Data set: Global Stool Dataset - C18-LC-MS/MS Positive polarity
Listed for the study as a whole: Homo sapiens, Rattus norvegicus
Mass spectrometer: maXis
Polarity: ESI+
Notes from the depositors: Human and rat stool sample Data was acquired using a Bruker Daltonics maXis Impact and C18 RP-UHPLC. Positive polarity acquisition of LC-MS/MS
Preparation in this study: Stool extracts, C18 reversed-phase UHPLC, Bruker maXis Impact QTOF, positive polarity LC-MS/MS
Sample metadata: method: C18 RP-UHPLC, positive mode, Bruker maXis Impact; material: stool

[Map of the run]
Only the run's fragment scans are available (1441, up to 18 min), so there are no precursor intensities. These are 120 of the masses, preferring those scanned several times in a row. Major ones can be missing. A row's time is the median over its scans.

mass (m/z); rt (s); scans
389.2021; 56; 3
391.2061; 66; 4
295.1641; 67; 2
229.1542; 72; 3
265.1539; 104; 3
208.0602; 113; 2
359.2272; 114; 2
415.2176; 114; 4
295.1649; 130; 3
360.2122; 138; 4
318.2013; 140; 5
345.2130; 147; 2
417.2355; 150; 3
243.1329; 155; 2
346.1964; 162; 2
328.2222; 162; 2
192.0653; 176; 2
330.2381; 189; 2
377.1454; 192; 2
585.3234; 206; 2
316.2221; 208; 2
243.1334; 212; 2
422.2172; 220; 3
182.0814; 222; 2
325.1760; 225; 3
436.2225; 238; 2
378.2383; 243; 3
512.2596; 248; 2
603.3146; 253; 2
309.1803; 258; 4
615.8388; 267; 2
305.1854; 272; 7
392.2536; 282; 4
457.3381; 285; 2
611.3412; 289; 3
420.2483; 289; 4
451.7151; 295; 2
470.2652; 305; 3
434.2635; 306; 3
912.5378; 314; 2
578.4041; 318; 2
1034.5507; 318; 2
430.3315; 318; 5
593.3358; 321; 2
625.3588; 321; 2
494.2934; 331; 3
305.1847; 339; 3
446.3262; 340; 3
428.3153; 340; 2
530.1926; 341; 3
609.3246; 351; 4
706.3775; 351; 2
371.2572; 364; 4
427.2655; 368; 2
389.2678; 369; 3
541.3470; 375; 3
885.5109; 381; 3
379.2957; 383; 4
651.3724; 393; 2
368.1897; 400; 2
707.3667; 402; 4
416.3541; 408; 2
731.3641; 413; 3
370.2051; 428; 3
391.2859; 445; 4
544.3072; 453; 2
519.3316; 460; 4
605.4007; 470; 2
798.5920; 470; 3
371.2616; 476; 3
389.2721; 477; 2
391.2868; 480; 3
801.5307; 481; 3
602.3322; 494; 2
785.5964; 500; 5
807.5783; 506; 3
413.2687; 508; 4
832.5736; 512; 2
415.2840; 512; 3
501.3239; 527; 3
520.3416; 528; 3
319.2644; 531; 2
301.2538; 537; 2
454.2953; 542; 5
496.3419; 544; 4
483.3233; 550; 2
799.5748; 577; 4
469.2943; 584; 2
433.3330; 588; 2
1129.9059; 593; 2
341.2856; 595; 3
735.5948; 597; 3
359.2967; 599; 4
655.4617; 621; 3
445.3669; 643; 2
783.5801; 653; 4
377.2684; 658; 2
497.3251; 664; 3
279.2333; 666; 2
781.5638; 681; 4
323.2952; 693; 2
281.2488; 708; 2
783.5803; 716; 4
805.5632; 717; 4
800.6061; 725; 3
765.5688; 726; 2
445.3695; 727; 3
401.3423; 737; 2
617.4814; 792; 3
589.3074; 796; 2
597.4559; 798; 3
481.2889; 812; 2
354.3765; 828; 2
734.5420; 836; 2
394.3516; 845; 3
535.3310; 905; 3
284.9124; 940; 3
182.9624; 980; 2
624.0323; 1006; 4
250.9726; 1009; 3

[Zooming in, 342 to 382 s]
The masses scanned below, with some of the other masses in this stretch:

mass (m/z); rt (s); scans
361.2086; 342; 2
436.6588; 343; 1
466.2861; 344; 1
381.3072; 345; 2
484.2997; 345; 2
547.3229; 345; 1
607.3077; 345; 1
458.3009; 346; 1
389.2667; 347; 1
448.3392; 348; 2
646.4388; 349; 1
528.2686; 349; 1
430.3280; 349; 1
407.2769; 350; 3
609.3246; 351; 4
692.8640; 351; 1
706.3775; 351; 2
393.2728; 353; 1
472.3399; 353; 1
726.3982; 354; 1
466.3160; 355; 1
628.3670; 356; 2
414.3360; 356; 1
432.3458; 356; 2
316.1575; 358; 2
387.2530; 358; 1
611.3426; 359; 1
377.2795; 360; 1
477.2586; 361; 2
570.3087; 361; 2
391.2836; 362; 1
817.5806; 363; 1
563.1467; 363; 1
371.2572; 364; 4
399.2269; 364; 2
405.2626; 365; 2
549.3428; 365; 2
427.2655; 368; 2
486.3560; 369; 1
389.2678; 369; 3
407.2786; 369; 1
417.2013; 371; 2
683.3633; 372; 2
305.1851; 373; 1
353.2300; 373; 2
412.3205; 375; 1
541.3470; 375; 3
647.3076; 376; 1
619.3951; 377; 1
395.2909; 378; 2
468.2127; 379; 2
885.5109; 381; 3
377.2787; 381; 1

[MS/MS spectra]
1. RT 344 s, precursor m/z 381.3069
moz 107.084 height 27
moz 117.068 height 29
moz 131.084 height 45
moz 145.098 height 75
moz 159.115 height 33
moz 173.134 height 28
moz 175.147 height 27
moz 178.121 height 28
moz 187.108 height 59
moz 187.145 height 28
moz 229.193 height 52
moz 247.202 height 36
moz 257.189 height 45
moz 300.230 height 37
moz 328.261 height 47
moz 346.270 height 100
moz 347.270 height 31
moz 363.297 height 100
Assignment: Precursor loses H2O to 363.297, H2O + NH3 to 346.270. Formula: undetermined. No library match.

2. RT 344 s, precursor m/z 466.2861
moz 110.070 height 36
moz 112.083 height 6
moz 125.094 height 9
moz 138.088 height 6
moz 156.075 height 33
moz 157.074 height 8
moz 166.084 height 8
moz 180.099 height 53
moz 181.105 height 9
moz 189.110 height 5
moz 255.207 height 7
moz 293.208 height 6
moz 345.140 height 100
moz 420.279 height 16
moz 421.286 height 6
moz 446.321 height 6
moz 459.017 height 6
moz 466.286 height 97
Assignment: Ion formula probably C25H40NO7+. A better scan would help confirm this. Some main peaks are unassigned, so the spectrum may be mixed.

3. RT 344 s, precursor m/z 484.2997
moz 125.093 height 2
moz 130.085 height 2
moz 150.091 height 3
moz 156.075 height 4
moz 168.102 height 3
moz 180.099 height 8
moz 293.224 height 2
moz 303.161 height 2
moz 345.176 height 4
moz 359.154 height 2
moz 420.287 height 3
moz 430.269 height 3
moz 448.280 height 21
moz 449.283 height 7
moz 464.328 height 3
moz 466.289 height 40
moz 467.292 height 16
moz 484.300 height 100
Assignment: Precursor loses H2O to 466.289, 2 H2O to 448.280. Formula: undetermined. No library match.

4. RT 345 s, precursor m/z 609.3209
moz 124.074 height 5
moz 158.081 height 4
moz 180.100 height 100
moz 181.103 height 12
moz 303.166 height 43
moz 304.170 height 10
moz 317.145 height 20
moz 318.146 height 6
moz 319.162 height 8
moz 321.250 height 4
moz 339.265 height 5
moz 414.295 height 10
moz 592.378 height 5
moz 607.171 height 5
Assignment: C33H43N4O7+; most likely C33H42N4O7 as [M+H]+. No structure assigned. The selected precursor is its M+2 isotope peak.

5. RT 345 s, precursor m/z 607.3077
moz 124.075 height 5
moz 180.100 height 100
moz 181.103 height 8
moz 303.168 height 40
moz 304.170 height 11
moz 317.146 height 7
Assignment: Ion formula probably C33H43N4O7+. Likely class: Tetrapyrroles and derivatives.
Annotated peaks: 317.146: C12H21N4O6+

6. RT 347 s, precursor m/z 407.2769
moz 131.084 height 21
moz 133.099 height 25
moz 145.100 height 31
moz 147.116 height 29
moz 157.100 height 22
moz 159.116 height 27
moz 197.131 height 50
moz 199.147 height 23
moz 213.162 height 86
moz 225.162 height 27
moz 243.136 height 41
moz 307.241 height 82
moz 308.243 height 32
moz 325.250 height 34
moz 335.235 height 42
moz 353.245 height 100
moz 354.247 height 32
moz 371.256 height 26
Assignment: Neutral formula C24H38O5 ([M+H]+); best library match 3-alpha-7-beta-12-keto, SMILES CC(CCC(=O)O)C1CCC2C3C(O)CC4CC(O)CCC4(C)C3CC(=O)C12C. Class: Steroids and steroid derivatives.
Annotated peaks: 147.116: C11H15+; 157.100: C12H13+; 159.116: C12H15+; 197.131: C15H17+; 199.147: C15H19+; 213.162: C16H21+ (C8H18O5 lost); 307.241: C23H31+; 325.250: C23H33O+; 335.235: C24H31O+; 353.245: C24H33O2+ (3 H2O lost); 371.256: C24H35O3+ (2 H2O lost)

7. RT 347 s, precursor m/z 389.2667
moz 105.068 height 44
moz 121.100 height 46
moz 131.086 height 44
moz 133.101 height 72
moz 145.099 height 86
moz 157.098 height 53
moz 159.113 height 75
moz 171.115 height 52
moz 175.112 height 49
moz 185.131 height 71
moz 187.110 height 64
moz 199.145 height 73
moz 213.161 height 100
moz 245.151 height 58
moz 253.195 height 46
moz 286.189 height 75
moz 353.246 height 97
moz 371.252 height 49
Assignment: Ion formula probably C24H37O4+. Some main peaks are unassigned, so the spectrum may be mixed.

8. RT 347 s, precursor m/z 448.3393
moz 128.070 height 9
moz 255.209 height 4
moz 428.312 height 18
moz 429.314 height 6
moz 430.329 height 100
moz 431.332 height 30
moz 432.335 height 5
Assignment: The ion is C27H46NO4+. Likely class: Steroids and steroid derivatives.
Annotated peaks: 128.070: C6H10NO2+; 255.209: C19H27+ (C8H19NO4 lost); 430.329: C27H44NO3+ (H2O lost)

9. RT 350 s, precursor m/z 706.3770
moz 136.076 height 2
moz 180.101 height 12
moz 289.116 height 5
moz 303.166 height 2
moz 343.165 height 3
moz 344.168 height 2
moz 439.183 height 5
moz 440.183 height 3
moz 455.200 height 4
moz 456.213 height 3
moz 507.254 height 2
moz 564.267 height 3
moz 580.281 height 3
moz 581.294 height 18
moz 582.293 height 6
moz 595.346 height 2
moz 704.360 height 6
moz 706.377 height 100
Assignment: Tentative formulas, best first: C44H52NO7+ 0.11. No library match.

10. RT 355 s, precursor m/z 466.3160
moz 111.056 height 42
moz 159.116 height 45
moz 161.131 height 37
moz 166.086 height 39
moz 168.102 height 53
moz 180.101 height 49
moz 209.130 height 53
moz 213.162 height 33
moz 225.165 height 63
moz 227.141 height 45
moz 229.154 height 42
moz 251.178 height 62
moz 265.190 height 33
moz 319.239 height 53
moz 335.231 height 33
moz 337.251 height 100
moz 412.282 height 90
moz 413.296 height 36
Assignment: The ion is C26H44NO6+. Likely class: Steroids and steroid derivatives.
Annotated peaks: 159.116: C12H15+; 166.086: C9H12NO2+; 168.102: C9H14NO2+; 180.101: C10H14NO2+; 213.162: C16H21+; 225.165: C17H21+; 251.178: C19H23+; 319.239: C24H31+; 337.251: C24H33O+

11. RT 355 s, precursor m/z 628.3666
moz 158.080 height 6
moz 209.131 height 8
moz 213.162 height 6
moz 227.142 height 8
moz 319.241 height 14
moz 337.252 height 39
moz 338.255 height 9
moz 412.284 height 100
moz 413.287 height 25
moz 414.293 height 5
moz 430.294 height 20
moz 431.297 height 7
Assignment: C32H54NO11+; most likely C32H53NO11 as [M+H]+. No structure assigned. Likely class: Steroids and steroid derivatives.
Structure candidates for C32H53NO11 [M+H]+, most likely first: CC(CCC(=O)NCC(=O)O)C1CCC2C3C(O)CC4CC(OC5OC(CO)C(O)C(O)C5O)CCC4(C)C3CC(O)C12C (in silico) (18%); none of these (82%)
Annotated peaks: 209.131: C16H17+; 227.142: C16H19O+; 319.241: C24H31+; 337.252: C24H33O+; 430.294: C26H40NO4+ (C6H14O7 lost)

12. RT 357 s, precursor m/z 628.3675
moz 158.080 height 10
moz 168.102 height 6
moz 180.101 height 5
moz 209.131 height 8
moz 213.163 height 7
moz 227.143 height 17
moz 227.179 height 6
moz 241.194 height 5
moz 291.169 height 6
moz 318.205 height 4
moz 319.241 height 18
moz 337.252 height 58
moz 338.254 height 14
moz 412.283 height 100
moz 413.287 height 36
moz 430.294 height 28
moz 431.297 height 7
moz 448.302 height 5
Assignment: C32H54NO11+; most likely C32H53NO11 as [M+H]+. No structure assigned. Likely class: Steroids and steroid derivatives.
Structure candidates for C32H53NO11 [M+H]+, most likely first: CC(CCC(=O)NCC(=O)O)C1CCC2C3C(O)CC4CC(OC5OC(CO)C(O)C(O)C5O)CCC4(C)C3CC(O)C12C (in silico) (18%); none of these (82%)
Annotated peaks: 158.080: C7H12NO3+; 168.102: C9H14NO2+; 180.101: C10H14NO2+; 209.131: C16H17+; 213.163: C16H21+; 227.143: C16H19O+; 227.179: C17H23+; 241.194: C18H25+; 318.205: C19H28NO3+; 319.241: C24H31+; 337.252: C24H33O+; 430.294: C26H40NO4+ (C6H14O7 lost)

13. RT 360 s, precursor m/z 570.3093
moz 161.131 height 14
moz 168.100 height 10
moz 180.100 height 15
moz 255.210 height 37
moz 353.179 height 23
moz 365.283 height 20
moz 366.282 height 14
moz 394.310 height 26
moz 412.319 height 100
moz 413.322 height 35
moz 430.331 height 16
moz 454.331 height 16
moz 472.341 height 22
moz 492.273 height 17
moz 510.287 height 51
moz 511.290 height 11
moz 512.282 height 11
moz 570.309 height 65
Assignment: C29H48NO8S+; most likely C29H47NO8S as [M+H]+. No structure assigned. Likely class: Steroids and steroid derivatives.
Annotated peaks: 255.210: C19H27+; 353.179: C19H29O4S+; 365.283: C26H37O+; 430.331: C27H44NO3+ (C2H4O5S lost); 472.341: C29H46NO4+ (H2O4S lost); 510.287: C27H44NO6S+ (C2H4O2 lost); 570.309: precursor

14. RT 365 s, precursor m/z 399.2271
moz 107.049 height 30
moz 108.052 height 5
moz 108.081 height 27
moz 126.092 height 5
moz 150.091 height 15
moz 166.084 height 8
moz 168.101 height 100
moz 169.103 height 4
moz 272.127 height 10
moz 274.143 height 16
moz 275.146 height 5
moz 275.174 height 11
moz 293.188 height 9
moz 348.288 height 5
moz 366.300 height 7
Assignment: C23H31N2O4+; most likely C23H30N2O4 as [M+H]+. No structure assigned.
Annotated peaks: 107.049: C7H7O+; 108.081: C7H10N+; 126.092: C7H12NO+; 150.091: C9H12NO+; 168.101: C9H14NO2+; 272.127: C16H18NO3+ (C7H13NO lost); 274.143: C16H20NO3+ (C7H11NO lost); 275.174: C16H23N2O2+ (C7H8O2 lost)

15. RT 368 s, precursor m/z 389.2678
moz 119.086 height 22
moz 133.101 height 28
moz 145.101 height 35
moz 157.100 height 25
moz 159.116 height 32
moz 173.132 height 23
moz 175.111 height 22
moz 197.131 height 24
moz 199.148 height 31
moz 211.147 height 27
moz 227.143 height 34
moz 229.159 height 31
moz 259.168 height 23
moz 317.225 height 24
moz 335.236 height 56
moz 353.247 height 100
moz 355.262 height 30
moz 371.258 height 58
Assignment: The ion is C24H37O4+. Likely class: Steroids and steroid derivatives.
Annotated peaks: 119.086: C9H11+; 133.101: C10H13+; 145.101: C11H13+; 157.100: C12H13+; 159.116: C12H15+; 173.132: C13H17+; 175.111: C12H15O+; 197.131: C15H17+ (C9H20O4 lost); 199.148: C15H19+ (C9H18O4 lost); 211.147: C16H19+ (C8H18O4 lost); 227.143: C16H19O+ (C8H18O3 lost); 229.159: C16H21O+ (C8H16O3 lost); 259.168: C17H23O2+ (C7H14O2 lost); 317.225: C24H29+; 335.236: C24H31O+ (3 H2O lost); 353.247: C24H33O2+ (2 H2O lost); 371.258: C24H35O3+ (H2O lost)

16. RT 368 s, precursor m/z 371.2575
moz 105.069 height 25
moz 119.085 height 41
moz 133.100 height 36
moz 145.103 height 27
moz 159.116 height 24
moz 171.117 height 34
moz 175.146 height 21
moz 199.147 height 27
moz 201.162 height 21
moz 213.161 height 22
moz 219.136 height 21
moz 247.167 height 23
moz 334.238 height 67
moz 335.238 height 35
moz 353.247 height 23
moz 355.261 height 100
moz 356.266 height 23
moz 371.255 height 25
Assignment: Ion formula probably C24H35O3+.
Annotated peaks: 105.069: C8H9+; 119.085: C9H11+; 133.100: C10H13+; 145.103: C11H13+; 159.116: C12H15+; 171.117: C13H15+; 199.147: C15H19+ (C9H16O3 lost); 219.136: C14H19O2+ (C10H16O lost); 247.167: C16H23O2+ (C8H12O lost); 335.238: C24H31O+ (2 H2O lost); 353.247: C24H33O2+ (H2O lost); 371.255: precursor

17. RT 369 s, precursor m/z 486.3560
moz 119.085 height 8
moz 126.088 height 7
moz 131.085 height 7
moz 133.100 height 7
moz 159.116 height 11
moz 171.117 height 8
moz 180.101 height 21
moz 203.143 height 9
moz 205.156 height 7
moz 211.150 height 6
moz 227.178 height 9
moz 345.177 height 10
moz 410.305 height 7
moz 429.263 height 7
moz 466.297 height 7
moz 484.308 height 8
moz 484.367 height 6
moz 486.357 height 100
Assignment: Formula: undetermined. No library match.

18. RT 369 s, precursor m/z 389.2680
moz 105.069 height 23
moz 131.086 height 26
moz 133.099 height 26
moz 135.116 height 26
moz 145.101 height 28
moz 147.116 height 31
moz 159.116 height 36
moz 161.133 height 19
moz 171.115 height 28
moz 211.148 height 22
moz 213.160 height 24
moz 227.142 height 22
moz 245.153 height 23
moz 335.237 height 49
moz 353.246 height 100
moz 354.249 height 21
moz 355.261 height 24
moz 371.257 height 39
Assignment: The ion is C24H37O4+.
Annotated peaks: 105.069: C8H9+; 131.086: C10H11+; 135.116: C10H15+; 145.101: C11H13+; 147.116: C11H15+; 159.116: C12H15+; 161.133: C12H17+; 171.115: C13H15+; 211.148: C16H19+ (C8H18O4 lost); 227.142: C16H19O+ (C8H18O3 lost); 245.153: C16H21O2+ (C8H16O2 lost); 335.237: C24H31O+ (3 H2O lost); 353.246: C24H33O2+ (2 H2O lost); 371.257: C24H35O3+ (H2O lost)

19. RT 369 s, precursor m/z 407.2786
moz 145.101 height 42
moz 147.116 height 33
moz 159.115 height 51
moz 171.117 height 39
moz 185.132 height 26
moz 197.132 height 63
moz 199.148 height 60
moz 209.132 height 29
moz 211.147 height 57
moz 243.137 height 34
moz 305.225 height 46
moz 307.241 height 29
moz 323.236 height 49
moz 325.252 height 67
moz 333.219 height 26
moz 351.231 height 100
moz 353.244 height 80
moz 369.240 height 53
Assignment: The ion is C24H39O5+. Likely class: Steroids and steroid derivatives.
Annotated peaks: 145.101: C11H13+; 147.116: C11H15+; 171.117: C13H15+; 185.132: C14H17+; 197.132: C15H17+; 199.148: C15H19+; 209.132: C16H17+; 211.147: C16H19+; 305.225: C23H29+; 307.241: C23H31+; 323.236: C23H31O+; 325.252: C23H33O+; 353.244: C24H33O2+ (3 H2O lost)

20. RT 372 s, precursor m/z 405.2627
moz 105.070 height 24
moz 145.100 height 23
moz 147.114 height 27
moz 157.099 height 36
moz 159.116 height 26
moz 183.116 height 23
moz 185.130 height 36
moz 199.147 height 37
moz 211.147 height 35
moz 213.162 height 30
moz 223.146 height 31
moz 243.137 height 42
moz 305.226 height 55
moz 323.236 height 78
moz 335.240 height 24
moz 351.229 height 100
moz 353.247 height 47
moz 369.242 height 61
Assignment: Level 3: C24H36O5 | [M+H]+ | 3a-7,12-diketo-cholanic-acid or isomer | CC(CCC(=O)O)C1CCC2C3C(=O)CC4CC(O)CCC4(C)C3CC(=O)C12C. (Steroids and steroid derivatives).
Annotated peaks: 145.100: C11H13+; 159.116: C12H15+; 183.116: C14H15+; 199.147: C15H19+; 211.147: C16H19+ (C8H18O5 lost); 243.137: C16H19O2+ (C8H18O3 lost); 305.226: C23H29+; 323.236: C23H31O+; 351.229: C24H31O2+ (3 H2O lost); 369.242: C24H33O3+ (2 H2O lost)

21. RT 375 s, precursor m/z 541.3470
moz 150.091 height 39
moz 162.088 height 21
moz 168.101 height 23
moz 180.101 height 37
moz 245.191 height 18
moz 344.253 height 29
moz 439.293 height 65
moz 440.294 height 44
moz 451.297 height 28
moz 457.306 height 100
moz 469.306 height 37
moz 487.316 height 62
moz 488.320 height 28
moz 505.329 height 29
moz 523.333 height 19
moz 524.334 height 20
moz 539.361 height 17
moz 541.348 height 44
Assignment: C28H49N2O8+; most likely C28H48N2O8 as [M+H]+. No structure assigned.
Annotated peaks: 150.091: C9H12NO+; 168.101: C9H14NO2+; 180.101: C10H14NO2+; 245.191: C17H25O+; 451.297: C28H39N2O3+; 457.306: C27H41N2O4+; 469.306: C28H41N2O4+; 487.316: C28H43N2O5+ (3 H2O lost); 505.329: C28H45N2O6+ (2 H2O lost); 541.348: precursor

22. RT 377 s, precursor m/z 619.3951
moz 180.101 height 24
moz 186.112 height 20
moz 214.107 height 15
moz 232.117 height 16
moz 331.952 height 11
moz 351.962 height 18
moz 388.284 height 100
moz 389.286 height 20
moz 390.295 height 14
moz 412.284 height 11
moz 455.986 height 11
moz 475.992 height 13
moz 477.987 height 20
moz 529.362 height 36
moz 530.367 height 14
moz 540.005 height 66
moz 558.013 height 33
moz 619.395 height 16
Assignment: Ion formula probably C39H55O6+. The call may need more than this one scan. Some main peaks are unassigned, so the spectrum may be mixed.

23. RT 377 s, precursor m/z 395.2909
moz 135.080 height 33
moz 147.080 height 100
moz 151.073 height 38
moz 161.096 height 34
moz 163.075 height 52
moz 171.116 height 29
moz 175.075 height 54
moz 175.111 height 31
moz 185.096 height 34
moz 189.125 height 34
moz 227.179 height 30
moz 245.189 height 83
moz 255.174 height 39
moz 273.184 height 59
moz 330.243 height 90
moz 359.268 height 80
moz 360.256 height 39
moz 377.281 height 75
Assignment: Ion formula probably C22H39N2O4+. The call may need more than this one scan.
Annotated peaks: 135.080: C9H11O+; 147.080: C10H11O+; 151.073: C4H11N2O4+; 161.096: C11H13O+; 163.075: C10H11O2+; 171.116: C13H15+; 175.075: C11H11O2+; 175.111: C12H15O+; 185.096: C13H13O+; 189.125: C8H17N2O3+; 227.179: C12H23N2O2+ (C10H16O2 lost); 255.174: C13H23N2O3+ (C9H16O lost); 273.184: C13H25N2O4+ (C9H14 lost); 330.243: C21H32NO2+; 359.268: C22H35N2O2+ (2 H2O lost); 360.256: C22H34NO3+ (H2O + NH3 lost); 377.281: C22H37N2O3+ (H2O lost)

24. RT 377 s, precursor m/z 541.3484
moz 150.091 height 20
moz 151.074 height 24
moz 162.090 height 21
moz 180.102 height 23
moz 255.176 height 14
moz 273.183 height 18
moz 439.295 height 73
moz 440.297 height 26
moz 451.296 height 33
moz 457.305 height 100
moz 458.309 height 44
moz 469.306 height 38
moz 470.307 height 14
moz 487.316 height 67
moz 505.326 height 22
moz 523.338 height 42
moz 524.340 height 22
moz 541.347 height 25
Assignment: C28H49N2O8+; most likely C28H48N2O8 as [M+H]+. No structure assigned.
Annotated peaks: 150.091: C9H12NO+; 151.074: C9H11O2+; 162.090: C10H12NO+; 180.102: C10H14NO2+; 255.176: C18H23O+; 439.295: C27H39N2O3+; 451.296: C28H39N2O3+; 457.305: C27H41N2O4+; 469.306: C28H41N2O4+; 487.316: C28H43N2O5+ (3 H2O lost); 505.326: C28H45N2O6+ (2 H2O lost); 523.338: C28H47N2O7+ (H2O lost); 541.347: precursor

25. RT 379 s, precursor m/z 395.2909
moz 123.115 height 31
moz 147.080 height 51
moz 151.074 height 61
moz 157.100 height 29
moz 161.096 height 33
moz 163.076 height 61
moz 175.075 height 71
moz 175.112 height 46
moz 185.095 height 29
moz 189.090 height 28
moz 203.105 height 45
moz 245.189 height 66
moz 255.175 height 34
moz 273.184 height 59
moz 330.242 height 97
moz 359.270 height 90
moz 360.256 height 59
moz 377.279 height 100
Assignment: Precursor ion composition C22H39N2O4+; no structure assigned.
Annotated peaks: 147.080: C10H11O+; 151.074: C9H11O2+; 157.100: C12H13+; 161.096: C11H13O+; 163.076: C10H11O2+; 175.075: C11H11O2+; 175.112: C12H15O+; 185.095: C13H13O+; 189.090: C12H13O2+; 273.184: C13H25N2O4+ (C9H14 lost); 330.242: C21H32NO2+; 359.270: C22H35N2O2+ (2 H2O lost); 360.256: C22H34NO3+ (H2O + NH3 lost); 377.279: C22H37N2O3+ (H2O lost)

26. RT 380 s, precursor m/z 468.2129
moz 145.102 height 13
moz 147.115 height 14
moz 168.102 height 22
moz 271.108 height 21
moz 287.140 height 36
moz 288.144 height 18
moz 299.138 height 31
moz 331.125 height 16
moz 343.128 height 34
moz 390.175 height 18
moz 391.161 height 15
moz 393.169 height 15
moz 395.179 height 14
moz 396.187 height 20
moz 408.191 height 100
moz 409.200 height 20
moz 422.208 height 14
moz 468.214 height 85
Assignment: Ion formula probably C25H30N3O6+. A better scan would help confirm this.
Annotated peaks: 145.102: C11H13+; 147.115: C6H15N2O2+; 168.102: C9H14NO2+; 271.108: C15H15N2O3+ (C10H15NO3 lost); 287.140: C16H19N2O3+ (C9H11NO3 lost); 299.138: C17H19N2O3+ (C8H11NO3 lost); 343.128: C18H19N2O5+ (C7H11NO lost); 390.175: C24H24NO4+ (CH6N2O2 lost); 393.169: C24H25O5+ (CH5N3O lost); 408.191: C23H26N3O4+ (C2H4O2 lost); 422.208: C24H28N3O4+ (CH2O2 lost); 468.214: precursor

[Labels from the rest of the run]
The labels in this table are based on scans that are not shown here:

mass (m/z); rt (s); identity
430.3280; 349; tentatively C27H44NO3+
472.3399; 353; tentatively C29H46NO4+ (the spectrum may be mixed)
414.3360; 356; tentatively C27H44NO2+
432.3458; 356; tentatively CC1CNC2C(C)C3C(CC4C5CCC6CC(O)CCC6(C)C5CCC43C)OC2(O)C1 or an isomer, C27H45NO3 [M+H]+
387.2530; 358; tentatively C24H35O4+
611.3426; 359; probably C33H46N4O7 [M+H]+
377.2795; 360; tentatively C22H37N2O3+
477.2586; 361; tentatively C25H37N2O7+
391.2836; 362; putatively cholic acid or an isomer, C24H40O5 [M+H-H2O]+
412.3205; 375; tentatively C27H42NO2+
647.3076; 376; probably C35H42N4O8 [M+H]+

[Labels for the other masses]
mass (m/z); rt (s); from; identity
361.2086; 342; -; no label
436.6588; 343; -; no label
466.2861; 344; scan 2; tentatively C25H40NO7+ (the spectrum may be mixed)
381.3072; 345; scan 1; no label
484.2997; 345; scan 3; no label
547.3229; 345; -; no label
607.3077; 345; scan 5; tentatively C33H43N4O7+
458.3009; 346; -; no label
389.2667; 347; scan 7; tentatively C24H37O4+ (the spectrum may be mixed)
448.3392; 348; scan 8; C27H46NO4+
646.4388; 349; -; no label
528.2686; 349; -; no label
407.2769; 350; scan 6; putatively 3-alpha-7-beta-12-keto, C24H38O5 [M+H]+
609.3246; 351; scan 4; perhaps an isotope peak of C33H43N4O7+
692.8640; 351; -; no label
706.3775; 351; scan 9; no label
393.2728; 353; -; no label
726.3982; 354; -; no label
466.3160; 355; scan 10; C26H44NO6+
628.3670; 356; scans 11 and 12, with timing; probably C32H53NO11 [M+H]+, though it may just be [M+NH4]+ of the molecule that gives 611.3426 (C33H46N4O7)
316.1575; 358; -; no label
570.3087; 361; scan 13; probably C29H47NO8S [M+H]+
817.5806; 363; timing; probably [2M+H]+ of the molecule that gives 391.2836 (putatively cholic acid or an isomer)
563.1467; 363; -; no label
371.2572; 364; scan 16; tentatively C24H35O3+
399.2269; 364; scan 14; probably C23H30N2O4 [M+H]+
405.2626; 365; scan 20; tentatively 3a-7,12-diketo-cholanic-acid or an isomer, C24H36O5 [M+H]+
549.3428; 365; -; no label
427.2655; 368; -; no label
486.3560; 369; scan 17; no label
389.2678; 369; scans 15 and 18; C24H37O4+
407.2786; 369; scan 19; C24H39O5+
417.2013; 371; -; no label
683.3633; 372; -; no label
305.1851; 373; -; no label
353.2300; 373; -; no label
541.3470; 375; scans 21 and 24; probably C28H48N2O8 [M+H]+
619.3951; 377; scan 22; tentatively C39H55O6+ (the spectrum may be mixed)
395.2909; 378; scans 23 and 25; tentatively C22H39N2O4+
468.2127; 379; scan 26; tentatively C25H30N3O6+
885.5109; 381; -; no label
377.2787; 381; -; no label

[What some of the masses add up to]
- At 362 s, 2 masses probably come from one molecule, putatively cholic acid or an isomer (C24H40O5): 391.2836 [M+H-H2O]+ and 817.5806 [2M+H]+.